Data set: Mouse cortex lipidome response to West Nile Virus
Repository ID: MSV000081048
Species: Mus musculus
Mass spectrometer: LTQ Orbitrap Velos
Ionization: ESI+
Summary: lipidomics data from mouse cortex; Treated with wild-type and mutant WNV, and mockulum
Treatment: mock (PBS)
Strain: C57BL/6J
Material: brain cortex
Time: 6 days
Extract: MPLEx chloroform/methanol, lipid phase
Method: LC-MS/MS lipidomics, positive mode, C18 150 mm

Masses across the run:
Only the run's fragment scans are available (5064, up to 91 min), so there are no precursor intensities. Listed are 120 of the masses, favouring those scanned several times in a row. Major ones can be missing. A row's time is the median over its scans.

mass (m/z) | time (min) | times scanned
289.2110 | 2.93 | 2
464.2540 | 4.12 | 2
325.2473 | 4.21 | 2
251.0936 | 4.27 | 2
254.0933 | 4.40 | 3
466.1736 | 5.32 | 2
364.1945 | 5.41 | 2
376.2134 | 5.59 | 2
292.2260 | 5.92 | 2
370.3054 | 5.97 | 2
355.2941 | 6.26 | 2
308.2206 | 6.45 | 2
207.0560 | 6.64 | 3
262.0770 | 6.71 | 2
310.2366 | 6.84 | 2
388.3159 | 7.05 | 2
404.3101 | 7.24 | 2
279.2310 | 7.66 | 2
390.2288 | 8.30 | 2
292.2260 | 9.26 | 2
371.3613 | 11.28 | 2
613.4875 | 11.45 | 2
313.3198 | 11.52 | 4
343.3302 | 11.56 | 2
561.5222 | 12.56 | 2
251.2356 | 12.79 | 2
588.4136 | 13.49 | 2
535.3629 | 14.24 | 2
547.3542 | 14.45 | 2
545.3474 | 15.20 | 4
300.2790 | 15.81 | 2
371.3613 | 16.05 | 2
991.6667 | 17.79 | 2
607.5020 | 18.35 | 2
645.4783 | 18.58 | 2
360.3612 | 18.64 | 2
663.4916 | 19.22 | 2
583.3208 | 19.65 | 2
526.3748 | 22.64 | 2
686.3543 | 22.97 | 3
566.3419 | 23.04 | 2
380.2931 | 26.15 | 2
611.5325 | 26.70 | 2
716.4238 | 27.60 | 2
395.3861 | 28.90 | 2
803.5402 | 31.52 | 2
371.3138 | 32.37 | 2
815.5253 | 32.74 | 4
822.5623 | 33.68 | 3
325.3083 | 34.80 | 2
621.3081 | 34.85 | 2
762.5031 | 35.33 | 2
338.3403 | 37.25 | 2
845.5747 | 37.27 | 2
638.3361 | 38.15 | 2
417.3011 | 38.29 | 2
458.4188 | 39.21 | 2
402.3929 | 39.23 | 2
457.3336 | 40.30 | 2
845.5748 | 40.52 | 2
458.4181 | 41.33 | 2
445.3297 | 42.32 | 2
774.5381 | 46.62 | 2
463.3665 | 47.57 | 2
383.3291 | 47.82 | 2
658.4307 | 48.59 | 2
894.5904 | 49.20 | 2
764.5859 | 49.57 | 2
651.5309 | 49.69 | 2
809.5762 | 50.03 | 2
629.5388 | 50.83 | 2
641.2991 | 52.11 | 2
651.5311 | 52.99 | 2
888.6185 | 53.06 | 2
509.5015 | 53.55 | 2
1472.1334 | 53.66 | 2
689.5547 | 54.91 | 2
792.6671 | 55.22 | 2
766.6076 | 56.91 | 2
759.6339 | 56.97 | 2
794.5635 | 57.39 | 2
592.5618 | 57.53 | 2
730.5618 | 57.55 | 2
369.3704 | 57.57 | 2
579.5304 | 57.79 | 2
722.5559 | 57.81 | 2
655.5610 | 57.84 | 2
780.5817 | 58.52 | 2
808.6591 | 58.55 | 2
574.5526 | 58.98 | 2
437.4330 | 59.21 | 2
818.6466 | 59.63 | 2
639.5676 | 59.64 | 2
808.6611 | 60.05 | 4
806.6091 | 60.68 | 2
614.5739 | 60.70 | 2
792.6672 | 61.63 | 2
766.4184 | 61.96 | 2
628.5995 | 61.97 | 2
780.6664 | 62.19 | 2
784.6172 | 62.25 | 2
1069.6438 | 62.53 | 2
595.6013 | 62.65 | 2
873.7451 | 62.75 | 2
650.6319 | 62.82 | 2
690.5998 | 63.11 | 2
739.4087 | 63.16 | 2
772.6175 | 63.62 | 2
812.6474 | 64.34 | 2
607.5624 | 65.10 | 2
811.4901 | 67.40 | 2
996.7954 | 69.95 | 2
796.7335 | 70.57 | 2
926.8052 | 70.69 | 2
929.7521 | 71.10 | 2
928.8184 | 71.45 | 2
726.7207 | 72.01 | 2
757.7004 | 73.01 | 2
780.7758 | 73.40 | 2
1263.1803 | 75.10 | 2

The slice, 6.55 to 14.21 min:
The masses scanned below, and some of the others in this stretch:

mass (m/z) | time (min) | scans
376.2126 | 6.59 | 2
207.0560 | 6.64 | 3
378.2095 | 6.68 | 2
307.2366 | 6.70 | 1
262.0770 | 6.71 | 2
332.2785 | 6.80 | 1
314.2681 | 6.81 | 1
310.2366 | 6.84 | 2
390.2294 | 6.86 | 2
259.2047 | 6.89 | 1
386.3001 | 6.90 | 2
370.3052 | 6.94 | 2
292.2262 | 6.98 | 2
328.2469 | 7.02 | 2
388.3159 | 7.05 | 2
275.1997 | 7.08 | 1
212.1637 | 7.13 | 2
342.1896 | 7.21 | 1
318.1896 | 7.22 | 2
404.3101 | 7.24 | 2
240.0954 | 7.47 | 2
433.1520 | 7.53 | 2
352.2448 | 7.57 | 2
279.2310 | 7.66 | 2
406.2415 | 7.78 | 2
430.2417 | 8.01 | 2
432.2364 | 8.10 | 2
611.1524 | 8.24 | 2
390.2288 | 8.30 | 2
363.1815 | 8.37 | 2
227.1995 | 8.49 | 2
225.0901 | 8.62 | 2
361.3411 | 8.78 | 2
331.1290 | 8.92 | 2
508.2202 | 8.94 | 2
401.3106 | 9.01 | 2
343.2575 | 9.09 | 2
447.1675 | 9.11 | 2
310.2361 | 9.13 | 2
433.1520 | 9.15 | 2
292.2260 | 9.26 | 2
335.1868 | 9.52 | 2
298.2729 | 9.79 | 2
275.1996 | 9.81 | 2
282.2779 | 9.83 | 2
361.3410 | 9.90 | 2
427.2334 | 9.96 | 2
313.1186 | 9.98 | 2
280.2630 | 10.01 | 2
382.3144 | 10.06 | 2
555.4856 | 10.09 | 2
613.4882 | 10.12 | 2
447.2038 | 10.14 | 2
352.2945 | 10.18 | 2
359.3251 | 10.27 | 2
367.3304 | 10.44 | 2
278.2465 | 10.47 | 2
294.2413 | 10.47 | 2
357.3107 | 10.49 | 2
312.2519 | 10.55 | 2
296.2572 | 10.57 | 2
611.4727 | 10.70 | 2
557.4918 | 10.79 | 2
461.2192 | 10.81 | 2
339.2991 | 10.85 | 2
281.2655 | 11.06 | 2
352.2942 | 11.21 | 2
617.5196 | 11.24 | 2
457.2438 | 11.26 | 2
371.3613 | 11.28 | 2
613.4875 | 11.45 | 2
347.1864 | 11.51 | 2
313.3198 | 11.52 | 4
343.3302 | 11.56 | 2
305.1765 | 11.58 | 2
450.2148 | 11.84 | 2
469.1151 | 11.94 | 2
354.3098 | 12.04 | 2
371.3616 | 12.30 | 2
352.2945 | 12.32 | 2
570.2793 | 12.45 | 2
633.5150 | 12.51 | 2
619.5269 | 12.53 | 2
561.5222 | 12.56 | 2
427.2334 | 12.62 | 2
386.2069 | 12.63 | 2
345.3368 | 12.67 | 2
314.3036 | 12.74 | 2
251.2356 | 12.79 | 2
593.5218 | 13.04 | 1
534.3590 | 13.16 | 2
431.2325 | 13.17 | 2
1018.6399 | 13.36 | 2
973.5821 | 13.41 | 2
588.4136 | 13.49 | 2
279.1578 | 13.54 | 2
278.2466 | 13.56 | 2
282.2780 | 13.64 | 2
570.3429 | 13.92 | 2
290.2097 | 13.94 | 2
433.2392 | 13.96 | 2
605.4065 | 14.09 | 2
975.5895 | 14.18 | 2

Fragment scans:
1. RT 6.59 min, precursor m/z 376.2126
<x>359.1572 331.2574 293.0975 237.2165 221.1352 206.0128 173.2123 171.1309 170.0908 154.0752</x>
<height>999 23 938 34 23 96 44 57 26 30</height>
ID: Tentative composition C21H31ClN3O+. This scan alone may not settle the call. Much of the strong signal is not assigned to this ion.

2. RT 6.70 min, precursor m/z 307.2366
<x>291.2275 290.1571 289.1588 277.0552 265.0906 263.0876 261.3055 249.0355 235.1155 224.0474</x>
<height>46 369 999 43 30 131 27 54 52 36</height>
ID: Ion formula C18H31N2O2+; adduct and structure open. This scan alone may not settle the call. Much of the strong signal is not assigned to this ion.

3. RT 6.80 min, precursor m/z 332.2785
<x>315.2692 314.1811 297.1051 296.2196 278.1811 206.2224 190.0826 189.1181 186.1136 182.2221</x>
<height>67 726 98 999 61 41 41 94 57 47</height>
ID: Tentative composition C18H38NO4+. This ion alone may not settle the call. Much of the strong signal is not assigned to this ion.

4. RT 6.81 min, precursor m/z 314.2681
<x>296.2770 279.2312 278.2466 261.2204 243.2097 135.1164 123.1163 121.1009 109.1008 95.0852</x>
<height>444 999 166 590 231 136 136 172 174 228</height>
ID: A weak lead: FA 18:2;O, C18H32O3, [M+NH4]+. Confidence 0.60.
Assigned peaks:
- 279.2312 = C18H31O2+
- 278.2466 = C18H32NO+
- 261.2204 = C18H29O+
- 243.2097 = C18H27+
- 135.1164 = C10H15+
- 123.1163 = C9H15+
- 121.1009 = C9H13+
- 109.1008 = C8H13+
- 95.0852 = C7H11+

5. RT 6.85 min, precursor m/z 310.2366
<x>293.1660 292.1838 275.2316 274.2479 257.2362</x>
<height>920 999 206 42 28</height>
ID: Tentative composition C18H32NO3+. This ion alone may not settle the call. Much of the strong signal is not assigned to this ion.

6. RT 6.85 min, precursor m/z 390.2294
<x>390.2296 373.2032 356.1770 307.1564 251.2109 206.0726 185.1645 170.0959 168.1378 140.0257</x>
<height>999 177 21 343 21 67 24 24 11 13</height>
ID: Tentative formulas, best first: C22H33ClN3O+ 0.34. Neutral losses: NH3 to 373.2032. By mass alone: 170.0959 C12H12N+.

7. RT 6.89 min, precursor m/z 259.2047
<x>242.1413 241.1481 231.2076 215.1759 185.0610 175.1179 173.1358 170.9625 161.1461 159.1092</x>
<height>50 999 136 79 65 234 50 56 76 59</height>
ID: Tentative composition C18H27O+. This ion alone may not settle the call. Much of the strong signal is not assigned to this ion.

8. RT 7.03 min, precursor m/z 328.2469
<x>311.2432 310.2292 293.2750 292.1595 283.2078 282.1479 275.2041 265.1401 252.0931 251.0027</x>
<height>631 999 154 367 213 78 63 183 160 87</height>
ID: Ion formula C18H34NO4+; adduct and structure open. This scan alone may not settle the call. Much of the strong signal is not assigned to this ion.

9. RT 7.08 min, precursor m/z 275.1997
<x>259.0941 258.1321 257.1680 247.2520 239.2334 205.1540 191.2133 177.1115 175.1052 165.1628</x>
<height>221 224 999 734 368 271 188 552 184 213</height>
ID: Tentative composition C18H27O2+. This scan alone may not settle the call. Much of the strong signal is not assigned to this ion.

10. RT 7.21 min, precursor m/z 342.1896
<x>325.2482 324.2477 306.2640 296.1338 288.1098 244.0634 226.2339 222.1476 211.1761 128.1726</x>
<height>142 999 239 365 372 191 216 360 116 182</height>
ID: Tentative composition C17H28NO6+. This scan alone may not settle the call.

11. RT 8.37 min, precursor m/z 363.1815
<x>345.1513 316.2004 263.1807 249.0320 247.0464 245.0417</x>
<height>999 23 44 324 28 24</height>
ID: Ion formula C20H28ClN2O2+; adduct and structure open. This scan alone may not settle the call.

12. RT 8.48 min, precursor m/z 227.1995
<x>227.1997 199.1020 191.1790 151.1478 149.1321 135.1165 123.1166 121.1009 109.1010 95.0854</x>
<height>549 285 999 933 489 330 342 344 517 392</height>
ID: Ion formula C14H27O2+; adduct and structure open. Confidence 1.00.
Assigned peaks:
- 227.1997 = C14H27O2+ precursor
- 191.1790 = C14H23+
- 151.1478 = C11H19+
- 149.1321 = C11H17+
- 123.1166 = C9H15+
- 121.1009 = C9H13+
- 109.1010 = C8H13+
- 95.0854 = C7H11+

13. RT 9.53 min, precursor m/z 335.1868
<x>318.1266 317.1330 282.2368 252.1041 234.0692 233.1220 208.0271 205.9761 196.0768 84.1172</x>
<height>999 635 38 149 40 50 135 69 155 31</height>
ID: Ion formula C19H28ClN2O+; adduct and structure open. This scan alone may not settle the call. Much of the strong signal is not assigned to this ion.

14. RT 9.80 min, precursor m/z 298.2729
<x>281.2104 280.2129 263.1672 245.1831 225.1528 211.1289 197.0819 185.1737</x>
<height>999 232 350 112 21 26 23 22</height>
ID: Tentative composition C18H36NO2+. Much of the strong signal is not assigned to this ion.

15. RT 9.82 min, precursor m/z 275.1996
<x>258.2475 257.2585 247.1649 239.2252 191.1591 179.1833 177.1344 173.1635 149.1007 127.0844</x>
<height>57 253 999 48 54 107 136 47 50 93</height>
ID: Ion formula C18H27O2+; adduct and structure open. This scan alone may not settle the call. Much of the strong signal is not assigned to this ion.

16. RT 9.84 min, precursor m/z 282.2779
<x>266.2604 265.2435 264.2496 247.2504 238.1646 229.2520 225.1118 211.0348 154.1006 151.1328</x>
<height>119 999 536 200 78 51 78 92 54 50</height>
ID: Tentative composition C18H36NO+. Much of the strong signal is not assigned to this ion.

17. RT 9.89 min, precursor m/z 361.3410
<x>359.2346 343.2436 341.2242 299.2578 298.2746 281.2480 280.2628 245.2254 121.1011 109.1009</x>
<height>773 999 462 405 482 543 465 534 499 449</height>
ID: By mass alone: 121.1011 C9H13+, 109.1009 C8H13+.

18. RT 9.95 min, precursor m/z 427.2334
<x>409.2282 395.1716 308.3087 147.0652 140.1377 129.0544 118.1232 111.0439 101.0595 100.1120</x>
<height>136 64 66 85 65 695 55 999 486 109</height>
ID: By mass alone: 129.0544 C6H9O3+, 111.0439 C6H7O2+, 101.0595 C5H9O2+, 100.1120 C6H14N+.

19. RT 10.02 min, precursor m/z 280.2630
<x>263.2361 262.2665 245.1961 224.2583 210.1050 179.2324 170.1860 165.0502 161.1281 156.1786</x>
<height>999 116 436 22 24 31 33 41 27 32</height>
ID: Tentative composition C18H34NO+. This scan alone may not settle the call. Confidence 0.80.
Assigned peaks:
- 263.2361 = C18H31O+

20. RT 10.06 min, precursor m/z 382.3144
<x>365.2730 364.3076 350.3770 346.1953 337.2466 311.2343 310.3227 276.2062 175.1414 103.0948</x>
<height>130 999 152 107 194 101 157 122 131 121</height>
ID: Not annotated.

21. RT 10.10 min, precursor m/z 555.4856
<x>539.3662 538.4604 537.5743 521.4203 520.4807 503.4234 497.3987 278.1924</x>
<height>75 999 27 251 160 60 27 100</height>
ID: Tentatively N-[2-(5-hydroxy-1H-indol-3-yl)ethyl]hexacosanamide, CCCCCCCCCCCCCCCCCCCCCCCCCC(=O)NCCc1c[nH]c2ccc(O)cc12 or a related isomer (C36H62N2O2, [M+H]+). This scan alone may not settle the call. Confidence 0.50.
Assigned peaks:
- 538.4604 = C36H60NO2+
Candidates for C36H62N2O2 [M+H]+, with the chance of each:
- N-[2-(5-hydroxy-1H-indol-3-yl)ethyl]hexacosanamide, CCCCCCCCCCCCCCCCCCCCCCCCCC(=O)NCCc1c[nH]c2ccc(O)cc12: 31%
- none of these: 69%

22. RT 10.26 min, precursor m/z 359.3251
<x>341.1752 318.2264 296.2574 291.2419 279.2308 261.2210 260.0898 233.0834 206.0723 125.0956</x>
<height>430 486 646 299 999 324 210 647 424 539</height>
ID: Unassigned.

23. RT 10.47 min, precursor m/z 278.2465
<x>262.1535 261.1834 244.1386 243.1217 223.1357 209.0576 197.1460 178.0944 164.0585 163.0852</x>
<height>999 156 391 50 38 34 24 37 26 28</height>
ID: Ion formula C18H32NO+; adduct and structure open. This scan alone may not settle the call. Much of the strong signal is not assigned to this ion.

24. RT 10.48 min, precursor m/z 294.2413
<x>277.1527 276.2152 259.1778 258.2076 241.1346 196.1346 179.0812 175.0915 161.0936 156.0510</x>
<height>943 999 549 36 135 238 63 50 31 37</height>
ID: Ion formula C18H32NO2+; adduct and structure open. This scan alone may not settle the call. Much of the strong signal is not assigned to this ion.

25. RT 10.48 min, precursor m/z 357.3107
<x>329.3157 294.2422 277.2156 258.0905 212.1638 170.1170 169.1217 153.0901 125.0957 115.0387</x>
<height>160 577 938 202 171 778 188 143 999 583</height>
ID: Tentative formulas, best first: C20H41N2O3+ 0.75. If right, neutral C20H40N2O3, [M+H]+. If C20H41N2O3+: fragments: 329.3157 C19H41N2O2+, 294.2422 C18H32NO2+, 212.1638 C12H22NO2+, 170.1170 C9H16NO2+, 169.1217 C10H17O2+, 153.0901 C9H13O2+, 125.0957 C8H13O+, 115.0387 C5H7O3+. Neutral losses: CO to 329.3157.

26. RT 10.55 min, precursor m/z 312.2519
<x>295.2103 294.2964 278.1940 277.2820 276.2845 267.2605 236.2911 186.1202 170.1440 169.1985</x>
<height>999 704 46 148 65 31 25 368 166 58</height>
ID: Ion formula C18H34NO3+; adduct and structure open. This ion alone may not settle the call. Much of the strong signal is not assigned to this ion.

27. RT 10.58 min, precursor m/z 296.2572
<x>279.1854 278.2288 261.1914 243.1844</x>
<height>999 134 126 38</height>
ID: Tentative composition C18H34NO2+. This ion alone may not settle the call. Much of the strong signal is not assigned to this ion.

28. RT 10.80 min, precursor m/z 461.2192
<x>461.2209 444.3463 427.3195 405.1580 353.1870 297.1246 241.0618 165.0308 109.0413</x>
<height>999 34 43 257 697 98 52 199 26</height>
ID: Tentative formulas, best first: C22H39O6P2+ 0.24. Neutral losses: C4H8 to 405.1580.

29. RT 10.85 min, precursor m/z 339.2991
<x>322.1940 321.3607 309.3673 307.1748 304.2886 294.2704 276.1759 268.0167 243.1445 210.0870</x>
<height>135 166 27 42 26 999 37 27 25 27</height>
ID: Ion formula C20H39N2O2+; adduct and structure open. This ion alone may not settle the call. Much of the strong signal is not assigned to this ion.

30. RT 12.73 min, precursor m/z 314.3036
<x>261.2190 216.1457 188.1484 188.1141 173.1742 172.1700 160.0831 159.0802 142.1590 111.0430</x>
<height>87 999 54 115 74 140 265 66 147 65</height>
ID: Tentative composition C19H40NO2+. This scan alone may not settle the call.

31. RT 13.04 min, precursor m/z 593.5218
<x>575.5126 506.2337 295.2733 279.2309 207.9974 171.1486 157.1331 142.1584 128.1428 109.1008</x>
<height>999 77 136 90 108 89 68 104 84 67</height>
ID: Tentative composition C36H69N2O4+. Confidence 0.76.
Assigned peaks:
- 575.5126 = C36H67N2O3+
- 295.2733 = C18H35N2O+
- 279.2309 = C18H31O2+
- 171.1486 = C9H19N2O+
- 157.1331 = C8H17N2O+
- 142.1584 = C9H20N+
- 128.1428 = C8H18N+
- 109.1008 = C8H13+

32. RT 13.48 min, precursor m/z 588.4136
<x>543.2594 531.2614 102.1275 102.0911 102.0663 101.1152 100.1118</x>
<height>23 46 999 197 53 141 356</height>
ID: Tentative formulas, best first: C37H54N3O3+ 0.14. By mass alone: 102.1275 C6H16N+, 102.0911 C5H12NO+, 100.1118 C6H14N+.

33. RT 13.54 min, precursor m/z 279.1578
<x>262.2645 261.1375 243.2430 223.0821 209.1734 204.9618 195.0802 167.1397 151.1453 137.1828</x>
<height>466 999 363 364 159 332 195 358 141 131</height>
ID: Tentative composition C16H23O4+. Much of the strong signal is not assigned to this ion.

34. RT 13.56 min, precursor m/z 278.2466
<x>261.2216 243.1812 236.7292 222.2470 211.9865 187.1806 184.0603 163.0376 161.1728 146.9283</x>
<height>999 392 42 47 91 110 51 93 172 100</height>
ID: Tentative composition C18H32NO+. Confidence 0.74.
Assigned peaks:
- 261.2216 = C18H29O+

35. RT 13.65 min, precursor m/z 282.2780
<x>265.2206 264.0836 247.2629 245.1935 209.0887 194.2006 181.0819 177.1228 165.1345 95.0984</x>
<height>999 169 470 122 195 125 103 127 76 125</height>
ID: Tentative composition C18H36NO+. Much of the strong signal is not assigned to this ion.

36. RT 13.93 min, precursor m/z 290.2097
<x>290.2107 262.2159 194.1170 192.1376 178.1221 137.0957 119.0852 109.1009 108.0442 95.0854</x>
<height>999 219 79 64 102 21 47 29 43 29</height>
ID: Ion formula C18H28NO2+; adduct and structure open. Confidence 0.96.
Assigned peaks:
- 290.2107 = C18H28NO2+ precursor
- 262.2159 = C17H28NO+
- 194.1170 = C11H16NO2+
- 192.1376 = C12H18NO+
- 178.1221 = C11H16NO+
- 137.0957 = C9H13O+
- 119.0852 = C9H11+
- 109.1009 = C8H13+
- 108.0442 = C6H6NO+
- 95.0854 = C7H11+

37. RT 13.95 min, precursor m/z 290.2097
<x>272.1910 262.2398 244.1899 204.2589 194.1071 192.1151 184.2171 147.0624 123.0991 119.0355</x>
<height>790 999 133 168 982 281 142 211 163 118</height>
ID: Tentative composition C18H28NO2+. Much of the strong signal is not assigned to this ion.

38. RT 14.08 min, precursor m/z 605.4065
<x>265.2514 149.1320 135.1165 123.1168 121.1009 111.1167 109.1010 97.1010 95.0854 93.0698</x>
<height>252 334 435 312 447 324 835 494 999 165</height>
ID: Tentative formulas, best first: C32H61O8S+ 0.08. By mass alone: 149.1320 C11H17+, 135.1165 C10H15+, 123.1168 C9H15+, 121.1009 C9H13+, 111.1167 C8H15+, 109.1010 C8H13+, 97.1010 C7H13+, 95.0854 C7H11+, 93.0698 C7H9+.

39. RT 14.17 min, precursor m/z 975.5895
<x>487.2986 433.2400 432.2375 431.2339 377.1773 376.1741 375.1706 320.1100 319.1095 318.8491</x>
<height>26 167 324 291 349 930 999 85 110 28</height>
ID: Tentative composition C58H87O8P2+. What was isolated is the M+2 isotope of that ion. Confidence 0.65.

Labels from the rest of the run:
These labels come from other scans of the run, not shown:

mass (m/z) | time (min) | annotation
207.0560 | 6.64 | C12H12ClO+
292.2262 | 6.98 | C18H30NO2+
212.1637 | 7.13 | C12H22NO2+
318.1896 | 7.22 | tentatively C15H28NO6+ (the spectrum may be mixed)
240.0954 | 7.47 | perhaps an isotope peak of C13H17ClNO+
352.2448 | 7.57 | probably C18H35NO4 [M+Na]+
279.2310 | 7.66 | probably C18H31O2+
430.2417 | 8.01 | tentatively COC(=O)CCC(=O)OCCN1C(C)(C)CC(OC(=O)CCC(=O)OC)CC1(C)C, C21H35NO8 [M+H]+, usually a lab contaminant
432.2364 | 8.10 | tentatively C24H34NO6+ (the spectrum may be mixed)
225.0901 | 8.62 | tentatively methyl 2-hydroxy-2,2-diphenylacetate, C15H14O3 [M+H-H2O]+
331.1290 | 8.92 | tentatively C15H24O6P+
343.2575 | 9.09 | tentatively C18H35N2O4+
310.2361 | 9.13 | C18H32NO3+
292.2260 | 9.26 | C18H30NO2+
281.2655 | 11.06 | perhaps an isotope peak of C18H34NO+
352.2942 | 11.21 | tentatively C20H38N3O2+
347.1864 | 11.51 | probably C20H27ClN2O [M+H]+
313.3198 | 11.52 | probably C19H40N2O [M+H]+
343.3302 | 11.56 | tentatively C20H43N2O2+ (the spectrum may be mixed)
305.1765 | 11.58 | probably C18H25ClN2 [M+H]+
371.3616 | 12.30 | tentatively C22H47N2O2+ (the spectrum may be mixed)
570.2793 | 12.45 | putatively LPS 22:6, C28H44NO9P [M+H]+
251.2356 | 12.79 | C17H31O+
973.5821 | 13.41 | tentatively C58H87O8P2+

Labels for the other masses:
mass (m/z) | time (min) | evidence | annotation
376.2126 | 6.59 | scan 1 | tentatively C21H31ClN3O+ (the spectrum may be mixed)
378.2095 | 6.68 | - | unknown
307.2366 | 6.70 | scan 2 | probably C18H31N2O2+ (the spectrum may be mixed)
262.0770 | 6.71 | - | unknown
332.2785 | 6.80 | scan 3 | tentatively C18H38NO4+ (the spectrum may be mixed)
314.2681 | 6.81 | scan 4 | tentatively FA 18:2;O, C18H32O3 [M+NH4]+
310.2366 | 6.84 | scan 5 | tentatively C18H32NO3+ (the spectrum may be mixed)
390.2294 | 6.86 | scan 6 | unknown
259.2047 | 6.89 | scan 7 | tentatively C18H27O+ (the spectrum may be mixed)
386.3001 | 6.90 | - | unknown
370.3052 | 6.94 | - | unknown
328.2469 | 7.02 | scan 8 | probably C18H34NO4+ (the spectrum may be mixed)
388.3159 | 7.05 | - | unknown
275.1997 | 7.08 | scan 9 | tentatively C18H27O2+ (the spectrum may be mixed)
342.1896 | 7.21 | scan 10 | tentatively C17H28NO6+
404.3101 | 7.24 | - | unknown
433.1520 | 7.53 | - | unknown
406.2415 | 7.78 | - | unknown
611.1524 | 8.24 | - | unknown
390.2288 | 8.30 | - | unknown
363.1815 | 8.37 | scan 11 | probably C20H28ClN2O2+
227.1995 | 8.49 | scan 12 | C14H27O2+
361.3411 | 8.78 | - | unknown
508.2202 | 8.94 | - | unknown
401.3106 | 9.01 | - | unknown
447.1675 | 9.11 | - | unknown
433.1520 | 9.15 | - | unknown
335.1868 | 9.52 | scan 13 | probably C19H28ClN2O+ (the spectrum may be mixed)
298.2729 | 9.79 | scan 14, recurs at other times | tentatively C18H36NO2+ (the spectrum may be mixed) (perhaps background, or a peak's tail)
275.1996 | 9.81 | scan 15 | probably C18H27O2+ (the spectrum may be mixed)
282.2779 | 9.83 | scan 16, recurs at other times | tentatively C18H36NO+ (the spectrum may be mixed) (perhaps background, or a peak's tail)
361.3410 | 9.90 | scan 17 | unknown
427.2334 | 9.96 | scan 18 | unknown
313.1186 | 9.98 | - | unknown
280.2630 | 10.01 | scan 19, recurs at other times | tentatively C18H34NO+ (perhaps background, or a peak's tail)
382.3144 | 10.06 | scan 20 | unknown
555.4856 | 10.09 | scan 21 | tentatively N-[2-(5-hydroxy-1H-indol-3-yl)ethyl]hexacosanamide or an isomer, C36H62N2O2 [M+H]+
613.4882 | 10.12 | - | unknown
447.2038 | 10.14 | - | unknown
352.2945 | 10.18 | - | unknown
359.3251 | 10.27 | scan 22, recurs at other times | unknown (perhaps background, or a peak's tail)
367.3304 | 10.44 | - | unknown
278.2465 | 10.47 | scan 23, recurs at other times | probably C18H32NO+ (the spectrum may be mixed) (perhaps background, or a peak's tail)
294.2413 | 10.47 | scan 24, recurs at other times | probably C18H32NO2+ (the spectrum may be mixed) (perhaps background, or a peak's tail)
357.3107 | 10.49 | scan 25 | unknown
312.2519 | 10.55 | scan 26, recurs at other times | probably C18H34NO3+ (the spectrum may be mixed) (perhaps background, or a peak's tail)
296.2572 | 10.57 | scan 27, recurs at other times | tentatively C18H34NO2+ (the spectrum may be mixed) (perhaps background, or a peak's tail)
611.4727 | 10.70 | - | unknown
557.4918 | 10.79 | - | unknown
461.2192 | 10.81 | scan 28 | unknown
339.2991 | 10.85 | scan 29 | probably C20H39N2O2+ (the spectrum may be mixed)
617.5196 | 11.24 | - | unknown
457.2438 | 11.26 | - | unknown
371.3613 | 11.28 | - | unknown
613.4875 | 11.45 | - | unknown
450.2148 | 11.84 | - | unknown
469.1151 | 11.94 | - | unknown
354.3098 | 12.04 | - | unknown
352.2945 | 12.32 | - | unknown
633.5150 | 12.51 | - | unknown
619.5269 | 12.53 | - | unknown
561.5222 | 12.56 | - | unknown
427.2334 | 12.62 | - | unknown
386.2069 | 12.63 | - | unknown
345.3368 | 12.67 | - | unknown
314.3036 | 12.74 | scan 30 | tentatively C19H40NO2+
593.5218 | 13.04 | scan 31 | tentatively C36H69N2O4+
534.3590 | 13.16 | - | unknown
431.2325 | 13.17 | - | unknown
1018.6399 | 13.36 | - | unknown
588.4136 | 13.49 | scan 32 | unknown
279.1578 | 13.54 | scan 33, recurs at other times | tentatively C16H23O4+ (the spectrum may be mixed) (perhaps background, or a peak's tail)
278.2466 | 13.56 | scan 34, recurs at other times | tentatively C18H32NO+ (perhaps background, or a peak's tail)
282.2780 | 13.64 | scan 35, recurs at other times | tentatively C18H36NO+ (the spectrum may be mixed) (perhaps background, or a peak's tail)
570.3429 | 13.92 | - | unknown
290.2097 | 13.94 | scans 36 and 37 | C18H28NO2+
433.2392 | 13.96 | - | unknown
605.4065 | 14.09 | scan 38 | unknown
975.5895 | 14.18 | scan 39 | perhaps an isotope peak of C58H87O8P2+